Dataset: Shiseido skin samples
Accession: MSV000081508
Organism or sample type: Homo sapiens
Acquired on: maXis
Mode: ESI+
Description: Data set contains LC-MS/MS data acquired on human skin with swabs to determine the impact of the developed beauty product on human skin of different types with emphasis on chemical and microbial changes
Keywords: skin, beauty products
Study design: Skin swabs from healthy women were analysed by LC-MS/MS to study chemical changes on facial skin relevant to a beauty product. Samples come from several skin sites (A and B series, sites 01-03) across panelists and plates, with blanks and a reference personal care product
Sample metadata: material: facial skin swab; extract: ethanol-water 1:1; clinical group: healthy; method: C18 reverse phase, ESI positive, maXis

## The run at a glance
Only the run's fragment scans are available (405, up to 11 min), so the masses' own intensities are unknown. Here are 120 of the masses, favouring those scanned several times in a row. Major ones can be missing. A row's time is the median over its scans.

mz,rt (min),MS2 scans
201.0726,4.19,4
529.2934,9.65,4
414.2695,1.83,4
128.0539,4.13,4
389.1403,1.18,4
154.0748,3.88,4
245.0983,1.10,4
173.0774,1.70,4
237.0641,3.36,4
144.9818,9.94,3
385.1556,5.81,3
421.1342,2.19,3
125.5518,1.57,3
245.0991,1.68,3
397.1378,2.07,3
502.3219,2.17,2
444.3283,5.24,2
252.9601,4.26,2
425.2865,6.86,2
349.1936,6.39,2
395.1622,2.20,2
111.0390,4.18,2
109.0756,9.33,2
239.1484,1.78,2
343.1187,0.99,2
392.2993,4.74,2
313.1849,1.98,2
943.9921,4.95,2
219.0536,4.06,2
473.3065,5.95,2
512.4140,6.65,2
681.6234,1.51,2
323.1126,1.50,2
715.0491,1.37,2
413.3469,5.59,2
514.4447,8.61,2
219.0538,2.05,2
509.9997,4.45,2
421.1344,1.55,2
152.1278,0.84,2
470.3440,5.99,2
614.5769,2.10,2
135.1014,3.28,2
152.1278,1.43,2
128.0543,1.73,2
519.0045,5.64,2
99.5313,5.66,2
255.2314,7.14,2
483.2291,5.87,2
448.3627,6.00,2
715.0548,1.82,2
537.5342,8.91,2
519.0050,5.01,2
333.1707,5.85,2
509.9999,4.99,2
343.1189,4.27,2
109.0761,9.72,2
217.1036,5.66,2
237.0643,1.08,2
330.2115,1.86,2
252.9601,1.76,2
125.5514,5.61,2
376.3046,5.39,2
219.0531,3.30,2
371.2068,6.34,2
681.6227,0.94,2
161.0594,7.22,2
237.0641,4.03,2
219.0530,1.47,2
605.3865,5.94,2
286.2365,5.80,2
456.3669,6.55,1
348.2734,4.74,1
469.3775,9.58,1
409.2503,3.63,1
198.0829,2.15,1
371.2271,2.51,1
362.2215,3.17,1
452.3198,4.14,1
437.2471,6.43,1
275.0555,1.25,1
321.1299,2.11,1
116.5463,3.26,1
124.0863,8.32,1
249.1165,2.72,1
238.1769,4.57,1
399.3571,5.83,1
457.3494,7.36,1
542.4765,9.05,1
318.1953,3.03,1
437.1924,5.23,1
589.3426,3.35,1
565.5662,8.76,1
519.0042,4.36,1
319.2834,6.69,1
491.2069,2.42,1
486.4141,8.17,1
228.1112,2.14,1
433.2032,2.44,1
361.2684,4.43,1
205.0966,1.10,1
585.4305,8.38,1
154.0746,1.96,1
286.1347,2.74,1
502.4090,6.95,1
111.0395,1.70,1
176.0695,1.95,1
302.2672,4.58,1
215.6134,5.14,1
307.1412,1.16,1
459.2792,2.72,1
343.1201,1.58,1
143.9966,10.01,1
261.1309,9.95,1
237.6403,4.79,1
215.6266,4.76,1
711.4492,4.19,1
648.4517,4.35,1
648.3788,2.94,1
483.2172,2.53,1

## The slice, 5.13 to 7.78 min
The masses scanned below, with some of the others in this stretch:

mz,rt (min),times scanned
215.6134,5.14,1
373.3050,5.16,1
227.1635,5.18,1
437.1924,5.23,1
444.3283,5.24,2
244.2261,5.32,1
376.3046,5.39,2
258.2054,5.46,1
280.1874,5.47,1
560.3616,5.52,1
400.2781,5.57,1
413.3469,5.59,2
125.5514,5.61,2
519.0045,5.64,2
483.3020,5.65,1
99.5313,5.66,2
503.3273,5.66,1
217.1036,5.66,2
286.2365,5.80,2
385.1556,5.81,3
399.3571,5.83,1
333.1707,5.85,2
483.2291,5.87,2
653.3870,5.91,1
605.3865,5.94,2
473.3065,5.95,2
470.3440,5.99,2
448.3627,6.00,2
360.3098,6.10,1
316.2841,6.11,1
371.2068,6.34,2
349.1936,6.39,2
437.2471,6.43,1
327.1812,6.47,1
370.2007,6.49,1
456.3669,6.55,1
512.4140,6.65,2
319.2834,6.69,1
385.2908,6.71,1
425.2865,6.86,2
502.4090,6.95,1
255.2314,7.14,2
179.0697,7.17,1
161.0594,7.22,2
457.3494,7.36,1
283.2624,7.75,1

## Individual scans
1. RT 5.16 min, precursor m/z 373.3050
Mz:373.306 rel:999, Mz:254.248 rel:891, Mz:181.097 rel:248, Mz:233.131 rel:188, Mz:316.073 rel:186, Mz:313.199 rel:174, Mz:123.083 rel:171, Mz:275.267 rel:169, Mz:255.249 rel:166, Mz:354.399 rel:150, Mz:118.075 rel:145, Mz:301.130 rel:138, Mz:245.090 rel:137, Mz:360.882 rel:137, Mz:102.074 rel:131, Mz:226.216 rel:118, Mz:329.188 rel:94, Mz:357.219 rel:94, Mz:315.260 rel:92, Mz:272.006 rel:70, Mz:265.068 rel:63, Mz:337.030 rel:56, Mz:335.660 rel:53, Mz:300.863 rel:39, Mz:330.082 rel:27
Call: Best ion formula, uncertain: C20H41N2O4+.

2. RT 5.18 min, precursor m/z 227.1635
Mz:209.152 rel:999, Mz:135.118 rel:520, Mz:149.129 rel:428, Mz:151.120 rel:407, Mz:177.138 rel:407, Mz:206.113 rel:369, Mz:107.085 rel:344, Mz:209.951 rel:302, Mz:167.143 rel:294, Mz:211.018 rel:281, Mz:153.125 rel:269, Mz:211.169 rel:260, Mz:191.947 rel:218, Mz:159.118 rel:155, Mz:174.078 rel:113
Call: Likely formula C13H22O3 ([M+H]+, ion C13H23O3+).

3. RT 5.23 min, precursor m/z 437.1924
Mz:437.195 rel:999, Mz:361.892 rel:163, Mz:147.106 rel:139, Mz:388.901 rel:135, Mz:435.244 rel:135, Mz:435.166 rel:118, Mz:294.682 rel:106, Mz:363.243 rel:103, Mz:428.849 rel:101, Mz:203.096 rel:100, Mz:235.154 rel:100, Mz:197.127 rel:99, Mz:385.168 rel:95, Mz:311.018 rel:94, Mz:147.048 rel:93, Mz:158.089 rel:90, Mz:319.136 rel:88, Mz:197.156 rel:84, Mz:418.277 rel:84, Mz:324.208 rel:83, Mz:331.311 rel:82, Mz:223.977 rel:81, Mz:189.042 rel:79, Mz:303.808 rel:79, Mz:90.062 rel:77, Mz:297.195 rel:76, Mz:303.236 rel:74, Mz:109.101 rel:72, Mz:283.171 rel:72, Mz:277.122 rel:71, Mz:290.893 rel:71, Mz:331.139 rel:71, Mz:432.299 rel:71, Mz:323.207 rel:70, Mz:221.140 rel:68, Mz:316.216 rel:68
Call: Best ion formula, uncertain: C24H30NaO6+. Another ion of the same compound would help confirm this.

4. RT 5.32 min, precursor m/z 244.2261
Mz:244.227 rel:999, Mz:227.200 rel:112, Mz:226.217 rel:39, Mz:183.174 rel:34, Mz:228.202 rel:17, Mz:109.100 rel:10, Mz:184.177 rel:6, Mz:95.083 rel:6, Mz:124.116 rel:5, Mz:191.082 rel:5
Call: [M+H]+ of C14H29NO2; a weak lead is N-lauroylethanolamine, CCCCCCCCCCCC(=O)NCCO or something close to it. Estimated probability 0.63.
Peak assignments:
  109.100: C8H13+
  183.174: C12H23O+ (C2H7NO lost)
  226.217: C14H28NO+ (H2O lost)
  227.200: C14H27O2+ (NH3 lost)
  244.227: C14H30NO2+ (precursor)

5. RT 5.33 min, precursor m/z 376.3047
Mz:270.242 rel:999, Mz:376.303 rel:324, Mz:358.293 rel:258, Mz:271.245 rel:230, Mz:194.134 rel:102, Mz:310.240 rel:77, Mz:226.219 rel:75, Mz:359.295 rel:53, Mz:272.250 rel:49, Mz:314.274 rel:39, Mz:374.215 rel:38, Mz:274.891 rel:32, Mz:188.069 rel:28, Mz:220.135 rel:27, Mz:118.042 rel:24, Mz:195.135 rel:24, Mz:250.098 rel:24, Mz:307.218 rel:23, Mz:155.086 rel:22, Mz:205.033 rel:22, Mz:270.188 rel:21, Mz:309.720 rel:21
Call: Likely formula C20H41NO5 ([M+H]+, ion C20H42NO5+). Estimated probability 0.91.
Peak assignments:
  226.219: C14H28NO+
  270.242: C16H32NO2+
  310.240: C18H32NO3+
  358.293: C20H40NO4+ (H2O lost)
  376.303: C20H42NO5+ (precursor)

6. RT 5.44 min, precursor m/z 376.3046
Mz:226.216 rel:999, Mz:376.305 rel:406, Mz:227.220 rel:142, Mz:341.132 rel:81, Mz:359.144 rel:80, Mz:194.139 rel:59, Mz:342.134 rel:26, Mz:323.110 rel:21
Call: Likely formula C20H41NO5 ([M+H]+, ion C20H42NO5+). A better scan would help confirm this. Estimated probability 0.89.
Peak assignments:
  194.139: C8H20NO4+
  226.216: C14H28NO+
  376.305: C20H42NO5+ (precursor)

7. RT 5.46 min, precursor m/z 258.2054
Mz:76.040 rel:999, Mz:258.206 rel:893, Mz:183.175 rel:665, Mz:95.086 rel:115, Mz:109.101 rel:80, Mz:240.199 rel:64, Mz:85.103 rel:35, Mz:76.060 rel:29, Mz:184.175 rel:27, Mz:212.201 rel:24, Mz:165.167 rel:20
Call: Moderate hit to N-Lauroylglycine, CCCCCCCCCCCC(=O)NCC(=O)O; C14H27NO3 as [M+H]+. The formula is firmer than the structure. Branching and double-bond position are not determined by this spectrum.
Peak assignments:
  76.040: C2H6NO2+
  85.103: C6H13+
  95.086: C7H11+
  109.101: C8H13+
  183.175: C12H23O+ (C2H5NO2 lost)
  258.206: C14H28NO3+ (precursor)

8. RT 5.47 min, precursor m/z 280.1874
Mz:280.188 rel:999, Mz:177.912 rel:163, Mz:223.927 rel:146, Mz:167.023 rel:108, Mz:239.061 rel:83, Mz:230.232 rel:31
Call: Elutes with scan 7, and together they fit one molecule, C14H27NO3, as [M+H]+ there and [M+Na]+ here. The ion is then C14H27NNaO3+.

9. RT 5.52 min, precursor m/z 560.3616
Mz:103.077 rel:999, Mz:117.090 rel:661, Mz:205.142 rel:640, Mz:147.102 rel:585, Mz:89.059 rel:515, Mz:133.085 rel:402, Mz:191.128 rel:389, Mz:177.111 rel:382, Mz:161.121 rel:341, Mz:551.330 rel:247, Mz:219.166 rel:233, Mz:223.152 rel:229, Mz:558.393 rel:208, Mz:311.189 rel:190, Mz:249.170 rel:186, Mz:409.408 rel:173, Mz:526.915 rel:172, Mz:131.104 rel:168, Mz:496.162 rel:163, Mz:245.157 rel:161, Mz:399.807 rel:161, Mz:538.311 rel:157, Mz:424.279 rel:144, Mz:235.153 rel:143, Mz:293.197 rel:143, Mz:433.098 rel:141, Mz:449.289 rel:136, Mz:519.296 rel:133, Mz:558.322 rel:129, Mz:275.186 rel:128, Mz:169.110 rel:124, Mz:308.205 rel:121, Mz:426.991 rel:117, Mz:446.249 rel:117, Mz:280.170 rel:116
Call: [M+H]+ of C25H53NO12, probably COCCOCCOCCOCCOCCOCCOCCOCCOCCOCCOCCOCCN. Estimated probability 0.71.
Structure candidates for C25H53NO12 [M+H]+, most likely first:
  COCCOCCOCCOCCOCCOCCOCCOCCOCCOCCOCCOCCN: 0.71
  none of these: 0.29
Peak assignments:
  89.059: C4H9O2+ (piece *COCCOC)
  103.077: C5H11O2+ (piece *CCOCCOC)
  117.090: C6H13O2+
  133.085: C6H13O3+ (piece *COCCOCCOC)
  147.102: C7H15O3+ (piece *CCOCCOCCOC)
  177.111: C8H17O4+ (piece *COCCOCCOCCOC)
  191.128: C9H19O4+ (piece *CCOCCOCCOCCOC)
  205.142: C10H21O4+
  223.152: C10H23O5+ (piece *COCCOCCOCCOCCOC)
  235.153: C11H23O5+ (piece *CCOCCOCCOCCOCCOC)
  249.170: C12H25O5+
  275.186: C14H27O5+
  280.170: C19H22NO+
  293.197: C14H29O6+
  308.205: C14H30NO6+ (piece *CCOCCOCCOCCOCCOCCOCCN)

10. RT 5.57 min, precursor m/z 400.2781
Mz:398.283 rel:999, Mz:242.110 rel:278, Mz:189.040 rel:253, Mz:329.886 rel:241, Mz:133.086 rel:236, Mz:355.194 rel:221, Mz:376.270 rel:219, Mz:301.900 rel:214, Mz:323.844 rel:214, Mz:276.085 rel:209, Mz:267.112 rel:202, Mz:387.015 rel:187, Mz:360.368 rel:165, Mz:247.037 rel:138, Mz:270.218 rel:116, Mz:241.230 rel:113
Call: Best ion formula, uncertain: C20H38N3O5+. A better scan would help confirm this. Much of the strong signal is not assigned to this ion.

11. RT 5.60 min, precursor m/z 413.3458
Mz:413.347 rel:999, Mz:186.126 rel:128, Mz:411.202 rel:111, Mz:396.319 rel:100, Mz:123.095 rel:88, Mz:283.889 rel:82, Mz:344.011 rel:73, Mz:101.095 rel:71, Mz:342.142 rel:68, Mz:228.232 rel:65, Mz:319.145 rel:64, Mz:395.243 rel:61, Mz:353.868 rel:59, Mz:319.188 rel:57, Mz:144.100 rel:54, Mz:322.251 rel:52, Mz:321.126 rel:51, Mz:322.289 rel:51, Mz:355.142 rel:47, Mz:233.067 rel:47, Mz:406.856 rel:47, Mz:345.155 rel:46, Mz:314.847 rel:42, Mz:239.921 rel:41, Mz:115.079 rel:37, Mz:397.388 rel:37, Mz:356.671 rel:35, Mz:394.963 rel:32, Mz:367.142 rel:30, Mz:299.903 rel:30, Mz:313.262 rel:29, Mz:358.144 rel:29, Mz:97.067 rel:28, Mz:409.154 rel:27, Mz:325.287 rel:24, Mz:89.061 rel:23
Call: Neutral losses: NH3 to 396.319. Fragments with one fitting formula: 89.061 C4H9O2+.

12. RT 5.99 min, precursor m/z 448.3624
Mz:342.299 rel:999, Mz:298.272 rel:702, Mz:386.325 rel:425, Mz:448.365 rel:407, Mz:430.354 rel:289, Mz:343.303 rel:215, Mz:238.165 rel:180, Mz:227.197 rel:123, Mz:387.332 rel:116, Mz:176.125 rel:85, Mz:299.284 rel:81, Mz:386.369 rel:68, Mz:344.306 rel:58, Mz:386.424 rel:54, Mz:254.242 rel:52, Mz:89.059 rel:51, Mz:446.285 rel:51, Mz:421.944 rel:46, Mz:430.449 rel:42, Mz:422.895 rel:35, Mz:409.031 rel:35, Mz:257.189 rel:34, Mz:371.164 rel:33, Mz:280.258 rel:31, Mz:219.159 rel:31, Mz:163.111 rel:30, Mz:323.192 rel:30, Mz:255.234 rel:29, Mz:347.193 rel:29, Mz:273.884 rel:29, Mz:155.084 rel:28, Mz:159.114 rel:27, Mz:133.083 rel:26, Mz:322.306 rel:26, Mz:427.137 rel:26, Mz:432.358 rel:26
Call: Neutral losses: H2O to 430.354. Formula candidates: C24H50NO6+ 0.88. If C24H50NO6+: assigned product ions: 430.354 C24H48NO5+, 386.325 C22H44NO4+, 342.299 C20H40NO3+, 298.272 C18H36NO2+, 238.165 C10H24NO5+.

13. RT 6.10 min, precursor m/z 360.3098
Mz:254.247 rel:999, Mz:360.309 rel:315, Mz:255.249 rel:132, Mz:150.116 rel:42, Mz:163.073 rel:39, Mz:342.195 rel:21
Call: Best ion formula, uncertain: C20H42NO4+. Another ion of the same compound would help confirm this. Estimated probability 0.77.
Peak assignments:
  254.247: C16H32NO+
  360.309: C20H42NO4+ (precursor)

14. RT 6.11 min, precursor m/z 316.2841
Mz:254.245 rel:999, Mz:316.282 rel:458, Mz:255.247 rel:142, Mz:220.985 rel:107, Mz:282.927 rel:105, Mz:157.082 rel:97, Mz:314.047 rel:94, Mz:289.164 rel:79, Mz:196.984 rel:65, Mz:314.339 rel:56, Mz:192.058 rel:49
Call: Likely N-[2-(2-hydroxyethoxy)ethyl]tetradecanamide, CCCCCCCCCCCCCC(=O)NCCOCCO or a close isomer (C18H37NO3, [M+H]+). A better scan would help confirm this. Estimated probability 0.72.
Peak assignments:
  254.245: C16H32NO+ (C2H6O2 lost)
  316.282: C18H38NO3+ (precursor)

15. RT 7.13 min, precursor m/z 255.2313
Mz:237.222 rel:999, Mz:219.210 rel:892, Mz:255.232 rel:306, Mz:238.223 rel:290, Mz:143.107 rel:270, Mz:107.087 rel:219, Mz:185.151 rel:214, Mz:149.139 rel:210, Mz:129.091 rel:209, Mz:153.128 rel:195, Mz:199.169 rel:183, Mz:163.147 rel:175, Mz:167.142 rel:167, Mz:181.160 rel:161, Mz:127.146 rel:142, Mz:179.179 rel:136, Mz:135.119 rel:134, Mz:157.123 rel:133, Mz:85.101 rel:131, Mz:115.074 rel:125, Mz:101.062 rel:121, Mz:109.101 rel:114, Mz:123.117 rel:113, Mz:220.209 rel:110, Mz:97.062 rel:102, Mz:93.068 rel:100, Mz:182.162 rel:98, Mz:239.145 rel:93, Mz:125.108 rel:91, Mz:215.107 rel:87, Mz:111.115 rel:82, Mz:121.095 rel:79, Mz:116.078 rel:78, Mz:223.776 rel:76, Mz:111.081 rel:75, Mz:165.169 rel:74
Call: Ion formula C16H31O2+; adduct and structure open. Estimated probability 1.00. Class: Lactones.
Structure candidates for C16H30O2 [M+H]+, most likely first:
  5-hexadecanolide, CCCCCCCCCCCC1CCCC(=O)O1: 0.18
  none of these: 0.82
Peak assignments:
  85.101: C6H13+
  107.087: C8H11+
  109.101: C8H13+
  111.081: C7H11O+
  115.074: C6H11O2+
  123.117: C9H15+
  129.091: C7H13O2+
  143.107: C8H15O2+
  153.128: C10H17O+
  157.123: C9H17O2+ (C7H14 lost)
  167.142: C11H19O+ (C5H12O lost)
  179.179: C13H23+ (C3H8O2 lost)
  181.160: C12H21O+ (C4H10O lost)
  199.169: C12H23O2+ (C4H8 lost)
  219.210: C16H27+ (2 H2O lost)
  237.222: C16H29O+ (H2O lost)
  255.232: C16H31O2+ (precursor)

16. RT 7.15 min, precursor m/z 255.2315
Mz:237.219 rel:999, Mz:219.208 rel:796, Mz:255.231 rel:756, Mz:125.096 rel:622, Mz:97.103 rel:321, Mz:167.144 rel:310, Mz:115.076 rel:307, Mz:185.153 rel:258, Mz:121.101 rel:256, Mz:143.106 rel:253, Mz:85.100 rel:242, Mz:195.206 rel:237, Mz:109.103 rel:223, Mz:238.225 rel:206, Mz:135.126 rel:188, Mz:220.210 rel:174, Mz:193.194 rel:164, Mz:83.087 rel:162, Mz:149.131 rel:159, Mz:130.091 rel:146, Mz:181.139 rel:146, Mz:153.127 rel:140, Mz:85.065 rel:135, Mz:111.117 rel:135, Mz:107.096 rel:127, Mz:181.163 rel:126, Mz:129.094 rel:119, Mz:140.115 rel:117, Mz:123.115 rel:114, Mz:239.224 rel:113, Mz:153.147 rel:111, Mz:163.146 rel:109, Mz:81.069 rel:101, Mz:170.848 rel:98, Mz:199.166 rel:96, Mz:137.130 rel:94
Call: Ion formula C16H31O2+; adduct and structure open. Estimated probability 1.00.
Peak assignments:
  81.069: C6H9+
  83.087: C6H11+
  85.065: C5H9O+
  85.100: C6H13+
  111.117: C8H15+
  115.076: C6H11O2+
  121.101: C9H13+
  125.096: C8H13O+
  143.106: C8H15O2+
  153.127: C10H17O+
  167.144: C11H19O+ (C5H12O lost)
  185.153: C11H21O2+ (C5H10 lost)
  193.194: C14H25+ (C2H6O2 lost)
  237.219: C16H29O+ (H2O lost)
  255.231: C16H31O2+ (precursor)

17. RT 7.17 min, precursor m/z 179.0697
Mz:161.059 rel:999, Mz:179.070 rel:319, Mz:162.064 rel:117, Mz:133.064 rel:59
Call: [M+H]+ of C10H10O3; a weak lead is 4-Methoxycinnamic acid, COc1ccc(C=CC(=O)O)cc1 or something close to it. Estimated probability 0.61.
Structure candidates for C10H10O3 [M+H]+, most likely first:
  4-Methoxycinnamic acid, COc1ccc(C=CC(=O)O)cc1: 0.36
  none of these: 0.64
Peak assignments:
  133.064: C9H9O+ (CH2O2 lost)
  161.059: C10H9O2+ (H2O lost)
  179.070: C10H11O3+ (precursor)

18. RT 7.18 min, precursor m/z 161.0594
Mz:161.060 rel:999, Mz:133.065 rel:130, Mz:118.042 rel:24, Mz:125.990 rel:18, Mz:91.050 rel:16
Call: Appears at about the same time as scan 17, and the two masses fit one molecule, C10H10O3, as [M+H]+ there and [M+H-H2O]+ here. That would make the ion C10H9O2+.
Structure candidates, most likely first:
  4-Methylcoumarin, Cc1cc(=O)oc2ccccc12 as [M+H]+: 0.37
  3-Methoxycinnamic acid, COc1cccc(C=CC(=O)O)c1 as [M+H-H2O]+: 0.03
  none of these: 0.60
Peak assignments:
  133.065: C9H9O+ (CO lost)
  161.060: C10H9O2+ (precursor)

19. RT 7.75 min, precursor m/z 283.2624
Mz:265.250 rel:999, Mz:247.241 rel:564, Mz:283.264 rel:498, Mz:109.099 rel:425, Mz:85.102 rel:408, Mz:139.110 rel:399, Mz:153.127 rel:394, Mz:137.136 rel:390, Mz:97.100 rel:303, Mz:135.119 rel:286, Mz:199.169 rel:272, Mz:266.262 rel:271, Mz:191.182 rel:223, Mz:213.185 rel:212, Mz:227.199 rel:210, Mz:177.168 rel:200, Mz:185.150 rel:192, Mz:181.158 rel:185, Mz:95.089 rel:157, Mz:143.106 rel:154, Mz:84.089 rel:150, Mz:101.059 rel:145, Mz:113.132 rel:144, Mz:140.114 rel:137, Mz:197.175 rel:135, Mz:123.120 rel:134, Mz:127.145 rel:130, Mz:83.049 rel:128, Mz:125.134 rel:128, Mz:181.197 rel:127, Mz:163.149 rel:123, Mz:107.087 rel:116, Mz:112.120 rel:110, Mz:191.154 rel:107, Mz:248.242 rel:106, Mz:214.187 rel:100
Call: Ion formula C18H35O2+; adduct and structure open. Estimated probability 0.97.
Structure candidates for C18H34O2 [M+H]+, most likely first:
  6-tridecyloxan-2-one, CCCCCCCCCCCCCC1CCCC(=O)O1: 0.07
  5-tetradecyloxolan-2-one, CCCCCCCCCCCCCCC1CCC(=O)O1: 0.05
  none of these: 0.88
Peak assignments:
  83.049: C5H7O+
  85.102: C6H13+
  97.100: C7H13+
  101.059: C5H9O2+
  107.087: C8H11+
  113.132: C8H17+
  125.134: C9H17+
  135.119: C10H15+
  139.110: C9H15O+
  143.106: C8H15O2+
  153.127: C10H17O+
  181.158: C12H21O+
  181.197: C13H25+
  199.169: C12H23O2+ (C6H12 lost)
  213.185: C13H25O2+ (C5H10 lost)
  227.199: C14H27O2+ (C4H8 lost)
  247.241: C18H31+ (2 H2O lost)
  265.250: C18H33O+ (H2O lost)
  283.264: C18H35O2+ (precursor)

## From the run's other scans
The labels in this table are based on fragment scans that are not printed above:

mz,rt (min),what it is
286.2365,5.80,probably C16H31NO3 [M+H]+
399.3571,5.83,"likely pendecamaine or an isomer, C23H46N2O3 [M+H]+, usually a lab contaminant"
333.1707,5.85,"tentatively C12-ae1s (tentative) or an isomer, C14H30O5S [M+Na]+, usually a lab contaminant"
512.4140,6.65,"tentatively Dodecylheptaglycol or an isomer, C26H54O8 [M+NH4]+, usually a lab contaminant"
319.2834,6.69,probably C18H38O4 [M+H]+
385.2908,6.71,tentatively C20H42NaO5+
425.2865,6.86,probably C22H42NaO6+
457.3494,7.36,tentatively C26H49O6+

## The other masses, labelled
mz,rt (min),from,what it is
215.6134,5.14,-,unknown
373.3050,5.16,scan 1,tentatively C20H41N2O4+
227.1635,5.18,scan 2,probably C13H22O3 [M+H]+
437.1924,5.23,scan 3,tentatively C24H30NaO6+
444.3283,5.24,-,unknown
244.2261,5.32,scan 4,"tentatively N-lauroylethanolamine or an isomer, C14H29NO2 [M+H]+"
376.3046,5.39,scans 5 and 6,probably C20H41NO5 [M+H]+
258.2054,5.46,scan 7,"tentatively N-Lauroylglycine or an isomer, C14H27NO3 [M+H]+"
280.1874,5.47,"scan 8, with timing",probably [M+Na]+ of the molecule that gives 258.2054 (tentatively N-Lauroylglycine or an isomer)
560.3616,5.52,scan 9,"likely COCCOCCOCCOCCOCCOCCOCCOCCOCCOCCOCCOCCN, C25H53NO12 [M+H]+, usually a lab contaminant"
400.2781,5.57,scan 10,tentatively C20H38N3O5+ (the spectrum may be mixed)
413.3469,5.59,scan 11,unknown
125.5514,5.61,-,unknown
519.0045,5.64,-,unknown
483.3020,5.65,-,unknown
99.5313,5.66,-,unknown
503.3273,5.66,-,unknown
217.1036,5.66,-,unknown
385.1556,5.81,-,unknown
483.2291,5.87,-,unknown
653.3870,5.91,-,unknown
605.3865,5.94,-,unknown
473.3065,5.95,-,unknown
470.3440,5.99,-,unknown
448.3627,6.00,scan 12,unknown
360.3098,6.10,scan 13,tentatively C20H42NO4+
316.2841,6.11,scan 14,"likely N-[2-(2-hydroxyethoxy)ethyl]tetradecanamide or an isomer, C18H37NO3 [M+H]+, usually a lab contaminant"
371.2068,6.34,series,"likely a PEG-type polymer or detergent, one of a series 44.026 Da apart in neutral mass"
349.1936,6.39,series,"likely a PEG-type polymer or detergent, one of a series 44.026 Da apart in neutral mass"
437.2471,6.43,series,"likely a PEG-type polymer or detergent, one of a series 44.026 Da apart in neutral mass"
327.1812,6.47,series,"likely a PEG-type polymer or detergent, one of a series 44.026 Da apart in neutral mass"
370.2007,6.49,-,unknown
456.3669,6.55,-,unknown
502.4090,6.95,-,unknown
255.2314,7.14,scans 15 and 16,C16H31O2+
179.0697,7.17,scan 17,"tentatively 4-Methoxycinnamic acid or an isomer, C10H10O3 [M+H]+"
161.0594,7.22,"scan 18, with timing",probably [M+H-H2O]+ of the molecule that gives 179.0697 (tentatively 4-Methoxycinnamic acid or an isomer)
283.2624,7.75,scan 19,C18H35O2+

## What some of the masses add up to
- At 5.46 min, 2 masses probably come from one molecule, tentatively N-Lauroylglycine or an isomer (C14H27NO3): 258.2054 [M+H]+ and 280.1874 [M+Na]+.
- At 7.17 min, 2 masses probably come from one molecule, tentatively 4-Methoxycinnamic acid or an isomer (C10H10O3): 179.0697 [M+H]+ and 161.0594 [M+H-H2O]+.